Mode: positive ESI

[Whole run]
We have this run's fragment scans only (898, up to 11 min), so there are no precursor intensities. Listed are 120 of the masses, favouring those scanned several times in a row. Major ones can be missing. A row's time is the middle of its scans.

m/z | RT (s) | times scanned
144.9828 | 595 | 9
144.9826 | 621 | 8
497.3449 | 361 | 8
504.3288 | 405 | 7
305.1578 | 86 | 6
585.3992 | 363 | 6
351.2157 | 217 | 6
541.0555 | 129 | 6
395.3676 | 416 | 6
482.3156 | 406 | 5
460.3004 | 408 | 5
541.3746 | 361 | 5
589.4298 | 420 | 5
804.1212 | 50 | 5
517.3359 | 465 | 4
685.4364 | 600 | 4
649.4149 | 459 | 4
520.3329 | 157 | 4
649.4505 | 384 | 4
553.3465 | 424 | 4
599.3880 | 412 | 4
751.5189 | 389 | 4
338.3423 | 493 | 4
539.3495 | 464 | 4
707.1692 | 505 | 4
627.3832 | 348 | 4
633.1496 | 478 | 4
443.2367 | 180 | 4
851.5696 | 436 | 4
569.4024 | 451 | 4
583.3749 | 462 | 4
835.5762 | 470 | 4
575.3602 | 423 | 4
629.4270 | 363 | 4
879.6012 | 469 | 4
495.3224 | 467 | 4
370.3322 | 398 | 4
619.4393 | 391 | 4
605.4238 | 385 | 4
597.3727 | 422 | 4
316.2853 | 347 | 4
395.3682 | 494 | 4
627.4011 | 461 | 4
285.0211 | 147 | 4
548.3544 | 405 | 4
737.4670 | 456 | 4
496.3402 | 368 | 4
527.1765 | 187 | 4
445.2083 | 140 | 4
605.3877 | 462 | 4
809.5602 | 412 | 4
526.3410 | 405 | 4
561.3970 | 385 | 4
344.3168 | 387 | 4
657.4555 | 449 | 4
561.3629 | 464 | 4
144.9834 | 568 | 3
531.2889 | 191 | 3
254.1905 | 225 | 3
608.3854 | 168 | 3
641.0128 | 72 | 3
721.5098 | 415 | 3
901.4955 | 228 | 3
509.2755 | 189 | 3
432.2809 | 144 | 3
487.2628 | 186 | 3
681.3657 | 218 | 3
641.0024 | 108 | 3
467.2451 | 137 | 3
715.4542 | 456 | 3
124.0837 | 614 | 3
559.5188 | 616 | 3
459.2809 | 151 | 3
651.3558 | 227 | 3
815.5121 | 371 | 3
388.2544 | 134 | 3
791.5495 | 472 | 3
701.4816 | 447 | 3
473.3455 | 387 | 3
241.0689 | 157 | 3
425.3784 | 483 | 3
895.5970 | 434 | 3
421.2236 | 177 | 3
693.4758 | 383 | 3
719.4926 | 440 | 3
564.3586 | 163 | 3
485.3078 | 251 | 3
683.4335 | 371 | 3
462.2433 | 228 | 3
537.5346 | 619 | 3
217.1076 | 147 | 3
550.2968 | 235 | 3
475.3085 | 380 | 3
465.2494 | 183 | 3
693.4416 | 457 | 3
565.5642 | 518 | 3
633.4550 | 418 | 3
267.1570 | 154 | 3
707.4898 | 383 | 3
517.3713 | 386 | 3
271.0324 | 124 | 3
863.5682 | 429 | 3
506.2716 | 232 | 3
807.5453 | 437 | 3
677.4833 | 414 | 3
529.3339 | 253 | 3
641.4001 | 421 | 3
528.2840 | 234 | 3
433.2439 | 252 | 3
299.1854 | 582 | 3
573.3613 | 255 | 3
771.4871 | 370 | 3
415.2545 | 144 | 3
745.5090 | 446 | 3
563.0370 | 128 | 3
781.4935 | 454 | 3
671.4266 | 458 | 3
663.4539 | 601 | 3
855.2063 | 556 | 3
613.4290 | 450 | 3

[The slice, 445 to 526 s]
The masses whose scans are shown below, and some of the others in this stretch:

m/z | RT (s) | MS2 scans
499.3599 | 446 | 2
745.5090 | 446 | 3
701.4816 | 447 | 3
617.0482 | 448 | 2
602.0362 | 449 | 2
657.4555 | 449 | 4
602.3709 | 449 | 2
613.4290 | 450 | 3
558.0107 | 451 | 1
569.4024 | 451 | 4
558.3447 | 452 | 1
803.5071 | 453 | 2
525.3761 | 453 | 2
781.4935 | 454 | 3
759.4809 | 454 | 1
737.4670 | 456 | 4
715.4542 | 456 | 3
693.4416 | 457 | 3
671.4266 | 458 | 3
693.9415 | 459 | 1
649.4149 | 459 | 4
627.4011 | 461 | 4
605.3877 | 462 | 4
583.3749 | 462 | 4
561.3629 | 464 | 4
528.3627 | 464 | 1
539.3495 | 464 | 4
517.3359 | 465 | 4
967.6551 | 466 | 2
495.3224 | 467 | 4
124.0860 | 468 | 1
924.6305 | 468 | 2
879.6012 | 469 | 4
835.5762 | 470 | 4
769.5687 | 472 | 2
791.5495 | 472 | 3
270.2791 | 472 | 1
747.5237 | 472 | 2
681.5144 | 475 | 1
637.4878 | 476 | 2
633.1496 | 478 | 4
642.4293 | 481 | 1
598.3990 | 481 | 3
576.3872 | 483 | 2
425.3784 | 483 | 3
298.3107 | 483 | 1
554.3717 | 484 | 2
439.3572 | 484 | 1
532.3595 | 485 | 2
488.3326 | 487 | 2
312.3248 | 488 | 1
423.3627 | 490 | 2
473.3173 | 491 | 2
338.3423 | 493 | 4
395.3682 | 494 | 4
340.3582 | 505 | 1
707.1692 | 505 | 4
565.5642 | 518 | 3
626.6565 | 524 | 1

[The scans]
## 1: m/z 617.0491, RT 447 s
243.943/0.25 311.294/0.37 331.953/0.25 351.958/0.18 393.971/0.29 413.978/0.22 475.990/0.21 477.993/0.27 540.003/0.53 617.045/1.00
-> Reads as inorganic or metal-containing ion. This scan alone may not settle the call.

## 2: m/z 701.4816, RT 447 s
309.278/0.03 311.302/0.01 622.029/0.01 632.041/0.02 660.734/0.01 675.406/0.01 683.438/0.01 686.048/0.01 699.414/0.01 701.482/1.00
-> Best ion formula, uncertain: C36H70NaO11+. This scan alone may not settle the call.

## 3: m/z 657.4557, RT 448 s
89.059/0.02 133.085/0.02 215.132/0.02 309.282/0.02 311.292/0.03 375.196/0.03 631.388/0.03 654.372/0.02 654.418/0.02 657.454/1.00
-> Best ion formula, uncertain: C34H66NaO10+. This scan alone may not settle the call.

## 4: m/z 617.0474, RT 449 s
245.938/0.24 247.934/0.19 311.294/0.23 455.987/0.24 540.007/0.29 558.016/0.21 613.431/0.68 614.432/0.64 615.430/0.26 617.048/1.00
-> Reads as inorganic or metal-containing ion. This scan alone may not settle the call.

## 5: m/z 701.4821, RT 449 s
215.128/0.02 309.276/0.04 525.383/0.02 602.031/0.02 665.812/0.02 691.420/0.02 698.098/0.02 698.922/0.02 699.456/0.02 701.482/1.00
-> Best ion formula, uncertain: C36H70NaO11+. This scan alone may not settle the call.

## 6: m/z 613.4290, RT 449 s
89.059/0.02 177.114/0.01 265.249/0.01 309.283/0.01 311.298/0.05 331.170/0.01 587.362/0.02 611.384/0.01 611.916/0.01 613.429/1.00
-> Ion formula C32H62NaO9+; adduct and structure open. This scan alone may not settle the call.

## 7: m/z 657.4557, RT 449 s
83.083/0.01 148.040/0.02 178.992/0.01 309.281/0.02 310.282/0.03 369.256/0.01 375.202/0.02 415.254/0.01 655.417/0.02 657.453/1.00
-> Ion formula C34H66NaO10+; adduct and structure open. This scan alone may not settle the call.

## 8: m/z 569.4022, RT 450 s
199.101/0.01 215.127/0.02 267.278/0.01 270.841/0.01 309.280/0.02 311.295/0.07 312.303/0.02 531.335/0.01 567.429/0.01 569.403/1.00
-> Best ion formula, uncertain: C30H58NaO8+. This scan alone may not settle the call.

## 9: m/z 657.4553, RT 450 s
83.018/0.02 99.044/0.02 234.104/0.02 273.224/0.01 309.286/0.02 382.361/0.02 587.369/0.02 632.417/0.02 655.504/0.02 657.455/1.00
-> Ion formula C34H66NaO10+; adduct and structure open. This scan alone may not settle the call.

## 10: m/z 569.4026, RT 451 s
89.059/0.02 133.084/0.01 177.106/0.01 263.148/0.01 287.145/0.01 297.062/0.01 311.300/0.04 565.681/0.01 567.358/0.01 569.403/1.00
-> Best ion formula, uncertain: C30H58NaO8+. This scan alone may not settle the call.

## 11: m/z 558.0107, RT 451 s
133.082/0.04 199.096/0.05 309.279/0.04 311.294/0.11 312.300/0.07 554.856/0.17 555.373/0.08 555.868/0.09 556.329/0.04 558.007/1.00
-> Formula: undetermined. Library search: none.

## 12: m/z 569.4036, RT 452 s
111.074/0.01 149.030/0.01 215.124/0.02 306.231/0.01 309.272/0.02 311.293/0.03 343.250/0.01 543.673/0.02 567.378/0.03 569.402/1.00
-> Best ion formula, uncertain: C30H58NaO8+. This scan alone may not settle the call.

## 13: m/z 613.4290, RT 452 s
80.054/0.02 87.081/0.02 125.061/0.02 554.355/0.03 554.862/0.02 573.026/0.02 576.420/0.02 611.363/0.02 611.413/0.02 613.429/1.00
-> Best ion formula, uncertain: C32H62NaO9+. This scan alone may not settle the call.

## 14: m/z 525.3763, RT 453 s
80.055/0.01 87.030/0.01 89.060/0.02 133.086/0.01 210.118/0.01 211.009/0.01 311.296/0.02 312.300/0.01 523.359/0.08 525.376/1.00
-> Ion formula C28H54NaO7+; adduct and structure open. This scan alone may not settle the call.

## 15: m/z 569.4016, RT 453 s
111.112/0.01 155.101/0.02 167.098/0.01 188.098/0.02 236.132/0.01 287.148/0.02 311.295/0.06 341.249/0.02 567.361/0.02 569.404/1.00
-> Best ion formula, uncertain: C30H58NaO8+. This scan alone may not settle the call.

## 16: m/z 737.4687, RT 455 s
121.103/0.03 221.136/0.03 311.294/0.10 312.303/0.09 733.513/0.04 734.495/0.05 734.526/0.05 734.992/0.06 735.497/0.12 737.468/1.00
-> Formula: undetermined. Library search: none.

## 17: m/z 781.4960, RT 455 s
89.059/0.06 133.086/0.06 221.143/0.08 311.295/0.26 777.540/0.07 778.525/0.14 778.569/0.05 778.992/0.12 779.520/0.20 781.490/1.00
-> Small ions: 133.086 C6H13O3+. Commonly read as 133.086 (polyethylene glycol unit), though other structures fit. Formula: undetermined. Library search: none.

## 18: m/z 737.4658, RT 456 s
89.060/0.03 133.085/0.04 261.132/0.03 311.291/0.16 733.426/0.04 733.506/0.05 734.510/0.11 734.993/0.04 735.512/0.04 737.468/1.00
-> Small ions: 89.060 C4H9O2+. Commonly read as 89.060 (polyethylene glycol unit), though other structures fit. Formula: undetermined. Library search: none.

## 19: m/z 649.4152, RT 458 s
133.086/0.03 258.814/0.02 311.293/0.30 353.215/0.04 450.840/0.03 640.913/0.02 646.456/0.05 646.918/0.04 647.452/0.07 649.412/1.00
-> Small ions: 133.086 C6H13O3+. Formula: undetermined. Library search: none.

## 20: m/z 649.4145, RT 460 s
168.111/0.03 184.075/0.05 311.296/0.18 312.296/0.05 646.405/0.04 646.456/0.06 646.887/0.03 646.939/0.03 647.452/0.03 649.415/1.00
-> Formula: undetermined. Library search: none.

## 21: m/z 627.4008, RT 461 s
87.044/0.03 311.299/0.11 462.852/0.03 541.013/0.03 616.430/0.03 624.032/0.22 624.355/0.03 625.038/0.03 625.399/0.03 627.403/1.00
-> Small ions: 87.044 C4H7O2+. Formula: undetermined. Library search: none.

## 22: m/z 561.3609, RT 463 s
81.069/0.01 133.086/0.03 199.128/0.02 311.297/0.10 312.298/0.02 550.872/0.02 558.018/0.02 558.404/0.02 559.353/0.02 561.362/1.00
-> Small ions: 133.086 C6H13O3+, 81.069 C6H9+. Commonly read as 133.086 (polyethylene glycol unit), though other structures fit. Formula: undetermined. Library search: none.

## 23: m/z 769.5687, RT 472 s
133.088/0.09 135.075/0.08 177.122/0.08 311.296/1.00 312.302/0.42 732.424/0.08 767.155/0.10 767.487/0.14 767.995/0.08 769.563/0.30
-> Ion formula C40H81O13+; adduct and structure open. This scan alone may not settle the call.

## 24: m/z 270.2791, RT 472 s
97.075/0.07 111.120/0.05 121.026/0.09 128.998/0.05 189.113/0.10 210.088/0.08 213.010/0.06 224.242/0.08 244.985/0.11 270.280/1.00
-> Ion formula C17H36NO+; adduct and structure open. This scan alone may not settle the call.

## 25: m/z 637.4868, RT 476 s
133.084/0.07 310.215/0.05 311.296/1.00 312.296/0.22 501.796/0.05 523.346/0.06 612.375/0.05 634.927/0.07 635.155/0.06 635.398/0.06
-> Best ion formula, uncertain: C34H69O10+.

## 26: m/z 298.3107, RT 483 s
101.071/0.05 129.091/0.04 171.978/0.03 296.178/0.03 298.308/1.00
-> Ion formula C19H40NO+; adduct and structure open.

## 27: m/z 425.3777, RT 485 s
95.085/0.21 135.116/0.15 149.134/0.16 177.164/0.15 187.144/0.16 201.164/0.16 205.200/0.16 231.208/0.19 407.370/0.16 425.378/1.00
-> Ion formula C30H49O+; adduct and structure open.

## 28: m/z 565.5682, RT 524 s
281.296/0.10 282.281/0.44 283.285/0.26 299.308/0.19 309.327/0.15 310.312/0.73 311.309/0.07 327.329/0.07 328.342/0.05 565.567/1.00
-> Ion formula C36H73N2O2+; adduct and structure open. This scan alone may not settle the call.

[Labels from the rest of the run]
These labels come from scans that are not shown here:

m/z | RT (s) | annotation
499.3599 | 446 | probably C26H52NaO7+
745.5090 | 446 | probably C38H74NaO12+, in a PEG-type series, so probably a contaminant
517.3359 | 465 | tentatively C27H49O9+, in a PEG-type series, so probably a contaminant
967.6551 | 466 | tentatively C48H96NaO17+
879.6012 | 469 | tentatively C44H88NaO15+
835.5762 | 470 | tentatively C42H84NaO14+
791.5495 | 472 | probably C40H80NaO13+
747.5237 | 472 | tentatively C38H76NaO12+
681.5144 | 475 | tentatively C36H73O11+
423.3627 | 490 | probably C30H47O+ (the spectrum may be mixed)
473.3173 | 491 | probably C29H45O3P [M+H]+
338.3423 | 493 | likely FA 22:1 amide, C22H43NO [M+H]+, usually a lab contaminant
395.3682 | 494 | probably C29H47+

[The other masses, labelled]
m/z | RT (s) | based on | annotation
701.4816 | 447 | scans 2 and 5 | tentatively C36H70NaO11+, in a PEG-type series, so probably a contaminant
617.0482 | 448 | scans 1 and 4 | probably an inorganic or metal-containing ion
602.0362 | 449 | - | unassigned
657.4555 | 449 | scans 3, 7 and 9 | tentatively C34H66NaO10+, in a PEG-type series, so probably a contaminant
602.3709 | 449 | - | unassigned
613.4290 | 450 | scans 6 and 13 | probably C32H62NaO9+, in a PEG-type series, so probably a contaminant
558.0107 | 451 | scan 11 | unassigned
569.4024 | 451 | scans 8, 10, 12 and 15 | tentatively C30H58NaO8+, in a PEG-type series, so probably a contaminant
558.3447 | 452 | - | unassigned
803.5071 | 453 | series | likely an ethoxylated polymer, one of a series with steps of C2H4O
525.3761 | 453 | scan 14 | probably C28H54NaO7+, in a PEG-type series, so probably a contaminant
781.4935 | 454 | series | likely an ethoxylated polymer, one of a series with steps of C2H4O
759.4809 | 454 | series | likely an ethoxylated polymer, one of a series with steps of C2H4O
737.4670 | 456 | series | likely an ethoxylated polymer, one of a series with steps of C2H4O
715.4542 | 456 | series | likely an ethoxylated polymer, one of a series with steps of C2H4O
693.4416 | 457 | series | likely an ethoxylated polymer, one of a series with steps of C2H4O
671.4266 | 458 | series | likely an ethoxylated polymer, one of a series with steps of C2H4O
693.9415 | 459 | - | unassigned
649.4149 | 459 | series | likely an ethoxylated polymer, one of a series with steps of C2H4O
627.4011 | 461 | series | likely an ethoxylated polymer, one of a series with steps of C2H4O
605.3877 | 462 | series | likely an ethoxylated polymer, one of a series with steps of C2H4O
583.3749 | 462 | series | likely an ethoxylated polymer, one of a series with steps of C2H4O
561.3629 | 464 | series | likely an ethoxylated polymer, one of a series with steps of C2H4O
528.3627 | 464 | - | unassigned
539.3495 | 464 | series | likely an ethoxylated polymer, one of a series with steps of C2H4O
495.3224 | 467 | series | likely an ethoxylated polymer, one of a series with steps of C2H4O
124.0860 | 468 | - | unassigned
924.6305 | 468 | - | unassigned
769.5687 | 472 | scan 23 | probably C40H81O13+
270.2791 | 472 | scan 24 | probably C17H36NO+
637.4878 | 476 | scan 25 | tentatively C34H69O10+
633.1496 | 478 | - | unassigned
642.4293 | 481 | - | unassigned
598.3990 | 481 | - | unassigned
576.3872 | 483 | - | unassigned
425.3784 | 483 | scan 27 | probably C30H49O+
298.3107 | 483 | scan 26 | probably C19H40NO+
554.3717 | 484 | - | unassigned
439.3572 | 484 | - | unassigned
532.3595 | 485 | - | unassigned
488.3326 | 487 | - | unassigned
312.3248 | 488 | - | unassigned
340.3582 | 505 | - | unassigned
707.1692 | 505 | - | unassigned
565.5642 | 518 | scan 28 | probably C36H73N2O2+
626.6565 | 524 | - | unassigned